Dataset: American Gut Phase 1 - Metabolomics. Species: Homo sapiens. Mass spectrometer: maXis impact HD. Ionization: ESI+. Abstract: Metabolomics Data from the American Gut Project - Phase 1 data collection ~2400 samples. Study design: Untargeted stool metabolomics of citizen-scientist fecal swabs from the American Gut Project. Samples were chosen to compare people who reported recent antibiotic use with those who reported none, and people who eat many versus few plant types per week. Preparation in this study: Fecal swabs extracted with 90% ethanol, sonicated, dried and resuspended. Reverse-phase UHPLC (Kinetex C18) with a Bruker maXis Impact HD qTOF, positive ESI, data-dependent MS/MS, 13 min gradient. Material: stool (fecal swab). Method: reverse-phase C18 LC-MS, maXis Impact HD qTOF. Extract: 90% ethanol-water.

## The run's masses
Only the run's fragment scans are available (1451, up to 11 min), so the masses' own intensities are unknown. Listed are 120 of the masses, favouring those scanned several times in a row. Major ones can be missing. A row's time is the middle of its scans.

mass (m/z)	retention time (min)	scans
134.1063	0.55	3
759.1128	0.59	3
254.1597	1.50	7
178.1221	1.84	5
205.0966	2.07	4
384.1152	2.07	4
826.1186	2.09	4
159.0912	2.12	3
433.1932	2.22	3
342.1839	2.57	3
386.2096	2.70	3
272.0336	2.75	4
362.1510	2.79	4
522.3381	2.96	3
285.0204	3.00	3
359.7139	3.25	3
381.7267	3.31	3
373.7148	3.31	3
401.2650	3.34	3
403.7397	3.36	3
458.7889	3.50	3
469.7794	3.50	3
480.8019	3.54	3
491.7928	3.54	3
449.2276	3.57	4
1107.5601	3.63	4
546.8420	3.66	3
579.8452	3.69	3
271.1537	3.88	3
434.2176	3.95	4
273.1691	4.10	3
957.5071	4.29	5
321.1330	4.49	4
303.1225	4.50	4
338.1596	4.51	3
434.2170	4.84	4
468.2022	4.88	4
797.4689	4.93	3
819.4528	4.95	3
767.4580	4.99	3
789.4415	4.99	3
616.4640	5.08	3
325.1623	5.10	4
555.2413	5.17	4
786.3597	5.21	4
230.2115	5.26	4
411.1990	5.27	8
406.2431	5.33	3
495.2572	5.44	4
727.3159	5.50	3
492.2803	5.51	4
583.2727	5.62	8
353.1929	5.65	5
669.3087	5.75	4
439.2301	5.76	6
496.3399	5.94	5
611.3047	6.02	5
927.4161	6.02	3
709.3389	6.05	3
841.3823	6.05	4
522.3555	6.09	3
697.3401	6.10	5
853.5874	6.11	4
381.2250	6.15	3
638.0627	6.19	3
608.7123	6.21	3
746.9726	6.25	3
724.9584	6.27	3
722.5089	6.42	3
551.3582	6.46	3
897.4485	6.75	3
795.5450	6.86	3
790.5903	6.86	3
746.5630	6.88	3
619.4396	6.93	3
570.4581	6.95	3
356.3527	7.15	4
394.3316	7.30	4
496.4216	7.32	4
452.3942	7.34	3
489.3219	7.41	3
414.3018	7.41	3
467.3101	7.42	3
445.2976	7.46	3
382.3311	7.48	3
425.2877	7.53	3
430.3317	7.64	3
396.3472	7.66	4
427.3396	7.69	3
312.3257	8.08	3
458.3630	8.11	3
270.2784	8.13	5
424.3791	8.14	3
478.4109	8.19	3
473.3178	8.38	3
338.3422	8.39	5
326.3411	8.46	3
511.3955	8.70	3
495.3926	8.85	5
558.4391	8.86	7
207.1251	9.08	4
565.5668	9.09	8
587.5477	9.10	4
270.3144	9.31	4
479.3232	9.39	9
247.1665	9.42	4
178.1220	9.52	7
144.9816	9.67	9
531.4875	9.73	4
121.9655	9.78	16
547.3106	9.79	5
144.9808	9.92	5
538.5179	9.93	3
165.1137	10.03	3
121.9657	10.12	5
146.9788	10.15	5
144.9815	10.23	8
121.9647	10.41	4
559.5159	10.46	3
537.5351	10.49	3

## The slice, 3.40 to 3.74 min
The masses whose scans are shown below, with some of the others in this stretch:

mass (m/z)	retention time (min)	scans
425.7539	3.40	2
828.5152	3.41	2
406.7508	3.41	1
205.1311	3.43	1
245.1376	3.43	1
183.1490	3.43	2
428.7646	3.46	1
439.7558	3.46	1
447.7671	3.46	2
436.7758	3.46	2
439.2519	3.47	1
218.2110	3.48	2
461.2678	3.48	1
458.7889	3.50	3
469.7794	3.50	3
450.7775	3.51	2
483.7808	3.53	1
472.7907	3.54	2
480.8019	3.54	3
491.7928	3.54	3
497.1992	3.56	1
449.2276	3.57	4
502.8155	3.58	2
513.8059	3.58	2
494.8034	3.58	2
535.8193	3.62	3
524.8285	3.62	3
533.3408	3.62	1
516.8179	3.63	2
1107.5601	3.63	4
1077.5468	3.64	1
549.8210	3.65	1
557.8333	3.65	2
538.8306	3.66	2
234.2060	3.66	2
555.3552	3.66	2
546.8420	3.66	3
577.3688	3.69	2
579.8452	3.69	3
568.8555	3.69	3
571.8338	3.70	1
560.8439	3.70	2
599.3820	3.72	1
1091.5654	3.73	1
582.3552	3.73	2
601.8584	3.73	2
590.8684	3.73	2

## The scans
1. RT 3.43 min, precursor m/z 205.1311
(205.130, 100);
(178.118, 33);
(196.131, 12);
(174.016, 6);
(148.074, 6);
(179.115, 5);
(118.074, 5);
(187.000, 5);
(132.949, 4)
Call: Composition C10H18N2NaO+; not identified further. This scan alone may not settle the call.

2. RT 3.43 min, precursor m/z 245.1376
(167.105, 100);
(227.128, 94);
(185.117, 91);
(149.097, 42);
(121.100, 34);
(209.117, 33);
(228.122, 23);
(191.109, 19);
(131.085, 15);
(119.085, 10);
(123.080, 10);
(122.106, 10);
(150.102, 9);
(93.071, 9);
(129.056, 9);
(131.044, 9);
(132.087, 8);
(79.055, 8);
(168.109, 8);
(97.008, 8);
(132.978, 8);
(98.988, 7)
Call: Mass differences fit H2O to 227.128, 2 H2O to 209.117, C2H4O2 to 185.117. Small ions: 123.080 C8H11O+, 121.100 C9H13+.

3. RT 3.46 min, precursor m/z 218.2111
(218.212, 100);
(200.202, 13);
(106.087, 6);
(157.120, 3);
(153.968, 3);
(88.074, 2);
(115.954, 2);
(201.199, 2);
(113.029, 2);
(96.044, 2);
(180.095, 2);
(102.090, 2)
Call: Composition C12H28NO2+; not identified further. This scan alone may not settle the call.

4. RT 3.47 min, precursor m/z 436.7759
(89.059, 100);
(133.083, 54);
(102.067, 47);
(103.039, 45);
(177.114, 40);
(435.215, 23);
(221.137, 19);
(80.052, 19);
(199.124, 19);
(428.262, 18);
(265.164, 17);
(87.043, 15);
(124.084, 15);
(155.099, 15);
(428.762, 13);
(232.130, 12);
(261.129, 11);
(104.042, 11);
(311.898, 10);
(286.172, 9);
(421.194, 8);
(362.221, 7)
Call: Small ions: 103.039 C4H7O3+, 89.059 C4H9O2+, 87.043 C4H7O2+.

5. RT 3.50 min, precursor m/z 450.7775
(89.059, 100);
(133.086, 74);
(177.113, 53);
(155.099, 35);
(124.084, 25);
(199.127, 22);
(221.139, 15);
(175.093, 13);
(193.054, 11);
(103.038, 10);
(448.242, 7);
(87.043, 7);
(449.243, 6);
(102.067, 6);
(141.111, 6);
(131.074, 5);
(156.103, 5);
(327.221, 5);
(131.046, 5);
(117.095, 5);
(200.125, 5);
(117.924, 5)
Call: Small ions: 133.086 C6H13O3+, 103.038 C4H7O3+, 89.059 C4H9O2+.

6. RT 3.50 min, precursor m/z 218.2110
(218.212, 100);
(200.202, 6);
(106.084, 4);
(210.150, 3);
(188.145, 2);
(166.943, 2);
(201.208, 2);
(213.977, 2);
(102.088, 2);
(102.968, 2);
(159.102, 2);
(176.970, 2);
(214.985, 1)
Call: Tentative composition C12H28NO2+.

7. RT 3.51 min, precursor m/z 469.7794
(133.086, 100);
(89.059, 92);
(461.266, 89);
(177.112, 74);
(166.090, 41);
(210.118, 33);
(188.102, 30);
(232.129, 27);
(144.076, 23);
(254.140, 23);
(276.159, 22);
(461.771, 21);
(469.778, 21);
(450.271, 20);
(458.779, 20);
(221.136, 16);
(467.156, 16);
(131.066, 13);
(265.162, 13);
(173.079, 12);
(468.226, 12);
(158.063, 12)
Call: Small ions: 144.076 C5H10N3O2+, 133.086 C6H13O3+, 89.059 C4H9O2+.

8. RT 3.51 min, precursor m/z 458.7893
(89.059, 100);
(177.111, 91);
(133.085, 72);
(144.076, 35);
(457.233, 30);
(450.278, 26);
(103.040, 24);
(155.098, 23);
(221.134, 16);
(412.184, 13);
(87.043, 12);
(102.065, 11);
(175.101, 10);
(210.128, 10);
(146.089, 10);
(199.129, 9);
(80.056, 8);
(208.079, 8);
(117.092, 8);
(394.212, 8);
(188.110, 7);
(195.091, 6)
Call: Small ions: 144.076 C5H10N3O2+, 89.059 C4H9O2+, 87.043 C4H7O2+.

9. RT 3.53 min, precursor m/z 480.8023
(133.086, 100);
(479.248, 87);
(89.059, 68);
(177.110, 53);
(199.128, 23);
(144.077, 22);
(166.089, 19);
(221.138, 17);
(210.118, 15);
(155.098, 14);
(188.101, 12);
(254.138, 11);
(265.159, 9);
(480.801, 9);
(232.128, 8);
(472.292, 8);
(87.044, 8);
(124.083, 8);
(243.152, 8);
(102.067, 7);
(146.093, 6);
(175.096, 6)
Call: Small ions: 144.077 C5H10N3O2+, 133.086 C6H13O3+, 89.059 C4H9O2+, 87.044 C4H7O2+.

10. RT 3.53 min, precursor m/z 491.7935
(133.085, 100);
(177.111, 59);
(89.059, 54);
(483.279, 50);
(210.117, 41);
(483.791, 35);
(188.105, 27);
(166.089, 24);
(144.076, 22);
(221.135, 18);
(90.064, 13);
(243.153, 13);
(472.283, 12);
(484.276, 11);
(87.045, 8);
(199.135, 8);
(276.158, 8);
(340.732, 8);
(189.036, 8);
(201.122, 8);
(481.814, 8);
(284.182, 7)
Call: Small ions: 144.076 C5H10N3O2+, 89.059 C4H9O2+.

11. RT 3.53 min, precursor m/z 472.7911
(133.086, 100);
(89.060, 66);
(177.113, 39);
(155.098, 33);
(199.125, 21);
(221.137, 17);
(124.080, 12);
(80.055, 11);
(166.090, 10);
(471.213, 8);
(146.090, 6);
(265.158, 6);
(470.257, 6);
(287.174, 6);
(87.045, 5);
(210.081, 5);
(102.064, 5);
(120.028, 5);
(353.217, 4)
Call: Small ions: 133.086 C6H13O3+, 89.060 C4H9O2+.

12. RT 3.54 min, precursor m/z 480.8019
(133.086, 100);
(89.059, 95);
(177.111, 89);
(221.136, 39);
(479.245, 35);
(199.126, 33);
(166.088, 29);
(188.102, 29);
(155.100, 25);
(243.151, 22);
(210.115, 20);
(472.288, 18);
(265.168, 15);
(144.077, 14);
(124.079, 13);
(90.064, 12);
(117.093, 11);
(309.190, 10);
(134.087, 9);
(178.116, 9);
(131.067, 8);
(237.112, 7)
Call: Small ions: 133.086 C6H13O3+, 89.059 C4H9O2+.

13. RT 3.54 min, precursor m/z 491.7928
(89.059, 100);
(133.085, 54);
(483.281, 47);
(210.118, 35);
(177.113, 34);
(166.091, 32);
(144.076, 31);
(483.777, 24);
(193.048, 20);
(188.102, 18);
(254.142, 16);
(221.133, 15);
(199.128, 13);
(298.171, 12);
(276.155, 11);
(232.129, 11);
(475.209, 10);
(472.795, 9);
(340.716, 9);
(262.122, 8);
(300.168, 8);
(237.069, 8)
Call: Small ions: 144.076 C5H10N3O2+, 89.059 C4H9O2+.

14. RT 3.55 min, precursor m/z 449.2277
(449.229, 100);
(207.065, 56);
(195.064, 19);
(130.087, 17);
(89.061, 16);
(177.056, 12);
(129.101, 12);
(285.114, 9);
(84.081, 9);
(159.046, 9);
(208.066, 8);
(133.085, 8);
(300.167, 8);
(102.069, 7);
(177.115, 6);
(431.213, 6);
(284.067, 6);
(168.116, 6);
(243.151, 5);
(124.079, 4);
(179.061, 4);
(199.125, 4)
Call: Tentative composition C23H33N2O7+.
Peaks: 84.081: C5H10N+ | 129.101: C6H13N2O+ | 133.085: C6H13O3+ | 177.115: C11H15NO+• | 195.064: C10H11O4+ | 207.065: C11H11O4+ | 285.114: C20H15NO+• | 300.167: C14H24N2O5+• | 449.229: C23H33N2O7+ precursor

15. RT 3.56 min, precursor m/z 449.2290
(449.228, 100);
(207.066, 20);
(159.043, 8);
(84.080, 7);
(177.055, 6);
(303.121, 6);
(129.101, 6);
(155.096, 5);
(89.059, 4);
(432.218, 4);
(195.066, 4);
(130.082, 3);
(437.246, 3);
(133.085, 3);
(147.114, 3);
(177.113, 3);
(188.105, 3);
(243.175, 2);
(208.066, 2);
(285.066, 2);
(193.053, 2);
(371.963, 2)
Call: Small ions: 89.059 C4H9O2+, 84.080 C5H10N+.

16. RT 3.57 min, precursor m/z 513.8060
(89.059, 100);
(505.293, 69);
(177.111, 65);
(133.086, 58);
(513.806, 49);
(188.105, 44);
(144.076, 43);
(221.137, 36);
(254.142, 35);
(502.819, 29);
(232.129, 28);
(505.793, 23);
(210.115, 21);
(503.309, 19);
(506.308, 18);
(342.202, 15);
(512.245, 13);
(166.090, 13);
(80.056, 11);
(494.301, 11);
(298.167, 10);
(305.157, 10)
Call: Small ions: 133.086 C6H13O3+, 89.059 C4H9O2+.

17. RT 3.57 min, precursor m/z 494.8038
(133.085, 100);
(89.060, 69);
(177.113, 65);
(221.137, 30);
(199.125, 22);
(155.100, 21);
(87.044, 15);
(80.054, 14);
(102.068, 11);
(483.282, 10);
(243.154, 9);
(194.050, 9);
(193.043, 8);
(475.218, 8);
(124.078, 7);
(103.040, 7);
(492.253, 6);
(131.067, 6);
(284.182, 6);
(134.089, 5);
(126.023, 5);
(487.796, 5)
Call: Small ions: 89.060 C4H9O2+, 87.044 C4H7O2+.

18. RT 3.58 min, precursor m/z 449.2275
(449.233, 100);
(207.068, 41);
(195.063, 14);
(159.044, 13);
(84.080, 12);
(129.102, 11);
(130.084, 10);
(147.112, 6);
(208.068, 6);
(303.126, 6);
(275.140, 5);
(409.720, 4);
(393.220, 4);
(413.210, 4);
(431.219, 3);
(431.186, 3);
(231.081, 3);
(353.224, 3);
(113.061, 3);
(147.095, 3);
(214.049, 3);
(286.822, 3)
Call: Small ions: 147.112 C6H15N2O2+, 129.102 C6H13N2O+, 84.080 C5H10N+.

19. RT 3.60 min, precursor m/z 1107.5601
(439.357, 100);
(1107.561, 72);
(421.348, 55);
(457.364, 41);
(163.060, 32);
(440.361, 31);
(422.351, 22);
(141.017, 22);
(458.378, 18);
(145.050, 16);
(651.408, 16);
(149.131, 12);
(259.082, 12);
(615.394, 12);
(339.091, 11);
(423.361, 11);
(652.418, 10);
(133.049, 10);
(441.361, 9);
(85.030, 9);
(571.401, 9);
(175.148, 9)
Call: Level 3: C53H86O24 | [M+H]+ | C1C=C2C3CC(C)(C)C(O)C(OC4OCC(O)C(OC5OC(CO)C(O)C(O)C5O)C4O)C3(C)CCC2(C)C2(C)CCC3C(C)(CO)C(OC4OC(C(=O)O)C(O)C(O)C4OC4OC(CO)C(O)C(O)C4O)CCC3(C)C12 or isomer. Belongs to Lipids and lipid-like molecules / Prenol lipids.
Peaks: 141.017: C6H5O4+ | 145.050: C6H9O4+ | 149.131: C11H17+ | 163.060: C6H11O5+ | 175.148: C13H19+ | 339.091: C12H19O11+ | 423.361: C30H47O+ | 439.357: C30H47O2+ | 615.394: C29H59O13+ | 1107.561: C53H87O24+ precursor

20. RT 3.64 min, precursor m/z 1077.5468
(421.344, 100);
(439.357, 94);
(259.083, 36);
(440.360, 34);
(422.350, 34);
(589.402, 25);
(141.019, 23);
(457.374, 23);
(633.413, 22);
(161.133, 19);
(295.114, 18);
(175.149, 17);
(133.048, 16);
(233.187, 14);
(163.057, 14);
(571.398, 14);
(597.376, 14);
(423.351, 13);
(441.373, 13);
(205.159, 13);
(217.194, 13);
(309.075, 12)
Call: Ion C52H85O23+, likely [M+H]+ of C52H84O23; structure open.
Peaks: 133.048: C5H9O4+ | 141.019: C6H5O4+ | 161.133: C12H17+ | 205.159: C14H21O+ | 217.194: C16H25+ | 309.075: C18H13O5+ | 421.344: C30H45O+ | 439.357: C30H47O2+ | 441.373: C30H49O2+ | 597.376: C36H53O7+
Ranked candidates for C52H84O23 [M+H]+: CC1(C)CC2C3=CCC4C5(C)CCC(OC6OC(C(=O)O)C(O)C(O)C6OC6OC(CO)C(O)C(O)C6O)C(C)(CO)C5CCC4(C)C3(C)CCC2(C)C(OC2OCC(O)C(OC3OCC(O)C(O)C3O)C2O)C1O (0.22) | CC1(C)CC2C3=CCC4C5(C)CCC(OC6OC(C(=O)O)C(O)C(O)C6OC6OCC(O)C(O)C6O)C(C)(CO)C5CCC4(C)C3(C)CCC2(C)C(OC2OCC(O)C(OC3OC(CO)C(O)C(O)C3O)C2O)C1O (0.15) | something else (0.63)

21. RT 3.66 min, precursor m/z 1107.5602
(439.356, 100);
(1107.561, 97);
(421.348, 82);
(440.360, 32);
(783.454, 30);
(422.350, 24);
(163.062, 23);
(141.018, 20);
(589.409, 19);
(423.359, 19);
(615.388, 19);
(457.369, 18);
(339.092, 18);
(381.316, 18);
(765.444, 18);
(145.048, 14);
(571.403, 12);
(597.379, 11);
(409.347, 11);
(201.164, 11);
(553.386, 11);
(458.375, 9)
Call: C53H86O24, [M+H]+: CC1(C)CC2C3=CCC4C5(C)CCC(OC6OC(C(=O)O)C(O)C(O)C6OC6OC(CO)C(O)C(O)C6O)C(C)(CO)C5CCC4(C)C3(C)CCC2(C)C(OC2OCC(O)C(OC3OC(CO)C(O)C(O)C3O)C2O)C1O or an isomer (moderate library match). (Prenol lipids).
Peaks: 141.018: C6H5O4+ | 201.164: C15H21+ | 339.092: C12H19O11+ | 381.316: C27H41O+ | 439.356: C30H47O2+ | 615.388: C36H55O8+ | 1107.561: C53H87O24+ precursor

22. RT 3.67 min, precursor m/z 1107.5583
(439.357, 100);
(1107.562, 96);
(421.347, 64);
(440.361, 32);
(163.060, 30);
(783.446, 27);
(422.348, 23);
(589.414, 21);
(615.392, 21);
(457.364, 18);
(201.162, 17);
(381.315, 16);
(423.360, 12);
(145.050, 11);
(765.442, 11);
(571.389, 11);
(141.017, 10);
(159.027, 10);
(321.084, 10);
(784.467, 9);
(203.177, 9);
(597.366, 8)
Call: Level 3: C53H86O24 | [M+H]+ | C12CC=C3C4CC(C)(C)C(O)C(OC5OCC(O)C(OC6OC(CO)C(O)C(O)C6O)C5O)C4(C)CCC3(C)C1(C)CCC1C(C)(CO)C(OC3OC(C(=O)O)C(O)C(O)C3OC3OC(CO)C(O)C(O)C3O)CCC12C or isomer. Class: Lipids and lipid-like molecules > Prenol lipids.
Peaks: 141.017: C6H5O4+ | 145.050: C6H9O4+ | 163.060: C6H11O5+ | 201.162: C15H21+ | 381.315: C27H41O+ | 421.347: C30H45O+ | 423.360: C30H47O+ | 439.357: C30H47O2+ | 615.392: C29H59O13+ | 1107.562: C53H87O24+ precursor

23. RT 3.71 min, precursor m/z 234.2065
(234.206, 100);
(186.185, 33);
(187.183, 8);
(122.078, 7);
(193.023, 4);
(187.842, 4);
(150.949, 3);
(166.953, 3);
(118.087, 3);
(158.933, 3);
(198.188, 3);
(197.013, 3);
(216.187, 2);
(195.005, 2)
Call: Ion C12H28NO3+, likely [M+H]+ of C12H27NO3; structure open. This scan alone may not settle the call.
Peaks: 186.185: C11H24NO+ loss of CH4O2 | 234.206: C12H28NO3+ precursor
Ranked candidates for C12H27NO3 [M+H]+: N,N-bis(2-hydroxyethyl)octan-1-amine oxide, CCCCCCCC[N+]([O-])(CCO)CCO (0.48) | CCCCC(CC)C[N+]([O-])(CCO)CCO (in silico) (0.03) | something else (0.49)

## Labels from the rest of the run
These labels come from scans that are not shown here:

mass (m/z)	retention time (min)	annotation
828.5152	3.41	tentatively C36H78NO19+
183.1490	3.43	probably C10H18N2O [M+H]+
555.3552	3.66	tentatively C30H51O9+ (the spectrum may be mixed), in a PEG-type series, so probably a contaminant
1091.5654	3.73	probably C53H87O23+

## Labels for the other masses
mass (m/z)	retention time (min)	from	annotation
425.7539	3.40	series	likely a PEG-type polymer or detergent, one of a series with steps of C2H4O
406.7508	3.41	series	likely a PEG-type polymer or detergent, one of a series with steps of C2H4O
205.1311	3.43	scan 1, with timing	probably [M+Na]+ of the molecule that gives 183.1490 (C10H18N2O)
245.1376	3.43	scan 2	not assigned
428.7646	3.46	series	likely a PEG-type polymer or detergent, one of a series with steps of C2H4O
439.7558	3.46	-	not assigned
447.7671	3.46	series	likely a PEG-type polymer or detergent, one of a series with steps of C2H4O
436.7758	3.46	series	likely a PEG-type polymer or detergent, one of a series with steps of C2H4O
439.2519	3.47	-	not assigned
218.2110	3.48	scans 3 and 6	probably C12H28NO2+
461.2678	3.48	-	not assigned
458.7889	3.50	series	likely a PEG-type polymer or detergent, one of a series with steps of C2H4O
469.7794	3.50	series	likely a PEG-type polymer or detergent, one of a series with steps of C2H4O
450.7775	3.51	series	likely a PEG-type polymer or detergent, one of a series with steps of C2H4O
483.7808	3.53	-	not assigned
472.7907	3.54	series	likely a PEG-type polymer or detergent, one of a series with steps of C2H4O
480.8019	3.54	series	likely a PEG-type polymer or detergent, one of a series with steps of C2H4O
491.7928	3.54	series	likely a PEG-type polymer or detergent, one of a series with steps of C2H4O
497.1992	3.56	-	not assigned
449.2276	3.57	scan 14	tentatively C23H33N2O7+
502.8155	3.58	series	likely a PEG-type polymer or detergent, one of a series with steps of C2H4O
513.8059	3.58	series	likely a PEG-type polymer or detergent, one of a series with steps of C2H4O
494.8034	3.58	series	likely a PEG-type polymer or detergent, one of a series with steps of C2H4O
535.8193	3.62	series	likely a PEG-type polymer or detergent, one of a series with steps of C2H4O
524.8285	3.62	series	likely a PEG-type polymer or detergent, one of a series with steps of C2H4O
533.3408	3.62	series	likely a PEG-type polymer or detergent, one of a series with steps of C2H4O
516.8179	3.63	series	likely a PEG-type polymer or detergent, one of a series with steps of C2H4O
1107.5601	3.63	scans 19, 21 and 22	tentatively CC1(C)CC2C3=CCC4C5(C)CCC(OC6OC(C(=O)O)C(O)C(O)C6OC6OC(CO)C(O)C(O)C6O)C(C)(CO)C5CCC4(C)C3(C)CCC2(C)C(OC2OCC(O)C(OC3OC(CO)C(O)C(O)C3O)C2O)C1O or an isomer, C53H86O24 [M+H]+
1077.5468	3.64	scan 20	probably C52H84O23 [M+H]+
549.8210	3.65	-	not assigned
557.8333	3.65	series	likely a PEG-type polymer or detergent, one of a series with steps of C2H4O
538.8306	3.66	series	likely a PEG-type polymer or detergent, one of a series with steps of C2H4O
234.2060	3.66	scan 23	probably C12H27NO3 [M+H]+
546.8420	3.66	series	likely a PEG-type polymer or detergent, one of a series with steps of C2H4O
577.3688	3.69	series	likely a PEG-type polymer or detergent, one of a series with steps of C2H4O
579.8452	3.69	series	likely a PEG-type polymer or detergent, one of a series with steps of C2H4O
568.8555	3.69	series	likely a PEG-type polymer or detergent, one of a series with steps of C2H4O
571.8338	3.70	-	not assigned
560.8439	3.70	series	likely a PEG-type polymer or detergent, one of a series with steps of C2H4O
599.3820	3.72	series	likely a PEG-type polymer or detergent, one of a series with steps of C2H4O
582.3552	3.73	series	likely a PEG-type polymer or detergent, one of a series with steps of C2H4O
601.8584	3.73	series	likely a PEG-type polymer or detergent, one of a series with steps of C2H4O
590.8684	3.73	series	likely a PEG-type polymer or detergent, one of a series with steps of C2H4O

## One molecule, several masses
- At 3.43 min, 2 masses probably come from one molecule, C10H18N2O: 183.1490 [M+H]+ and 205.1311 [M+Na]+.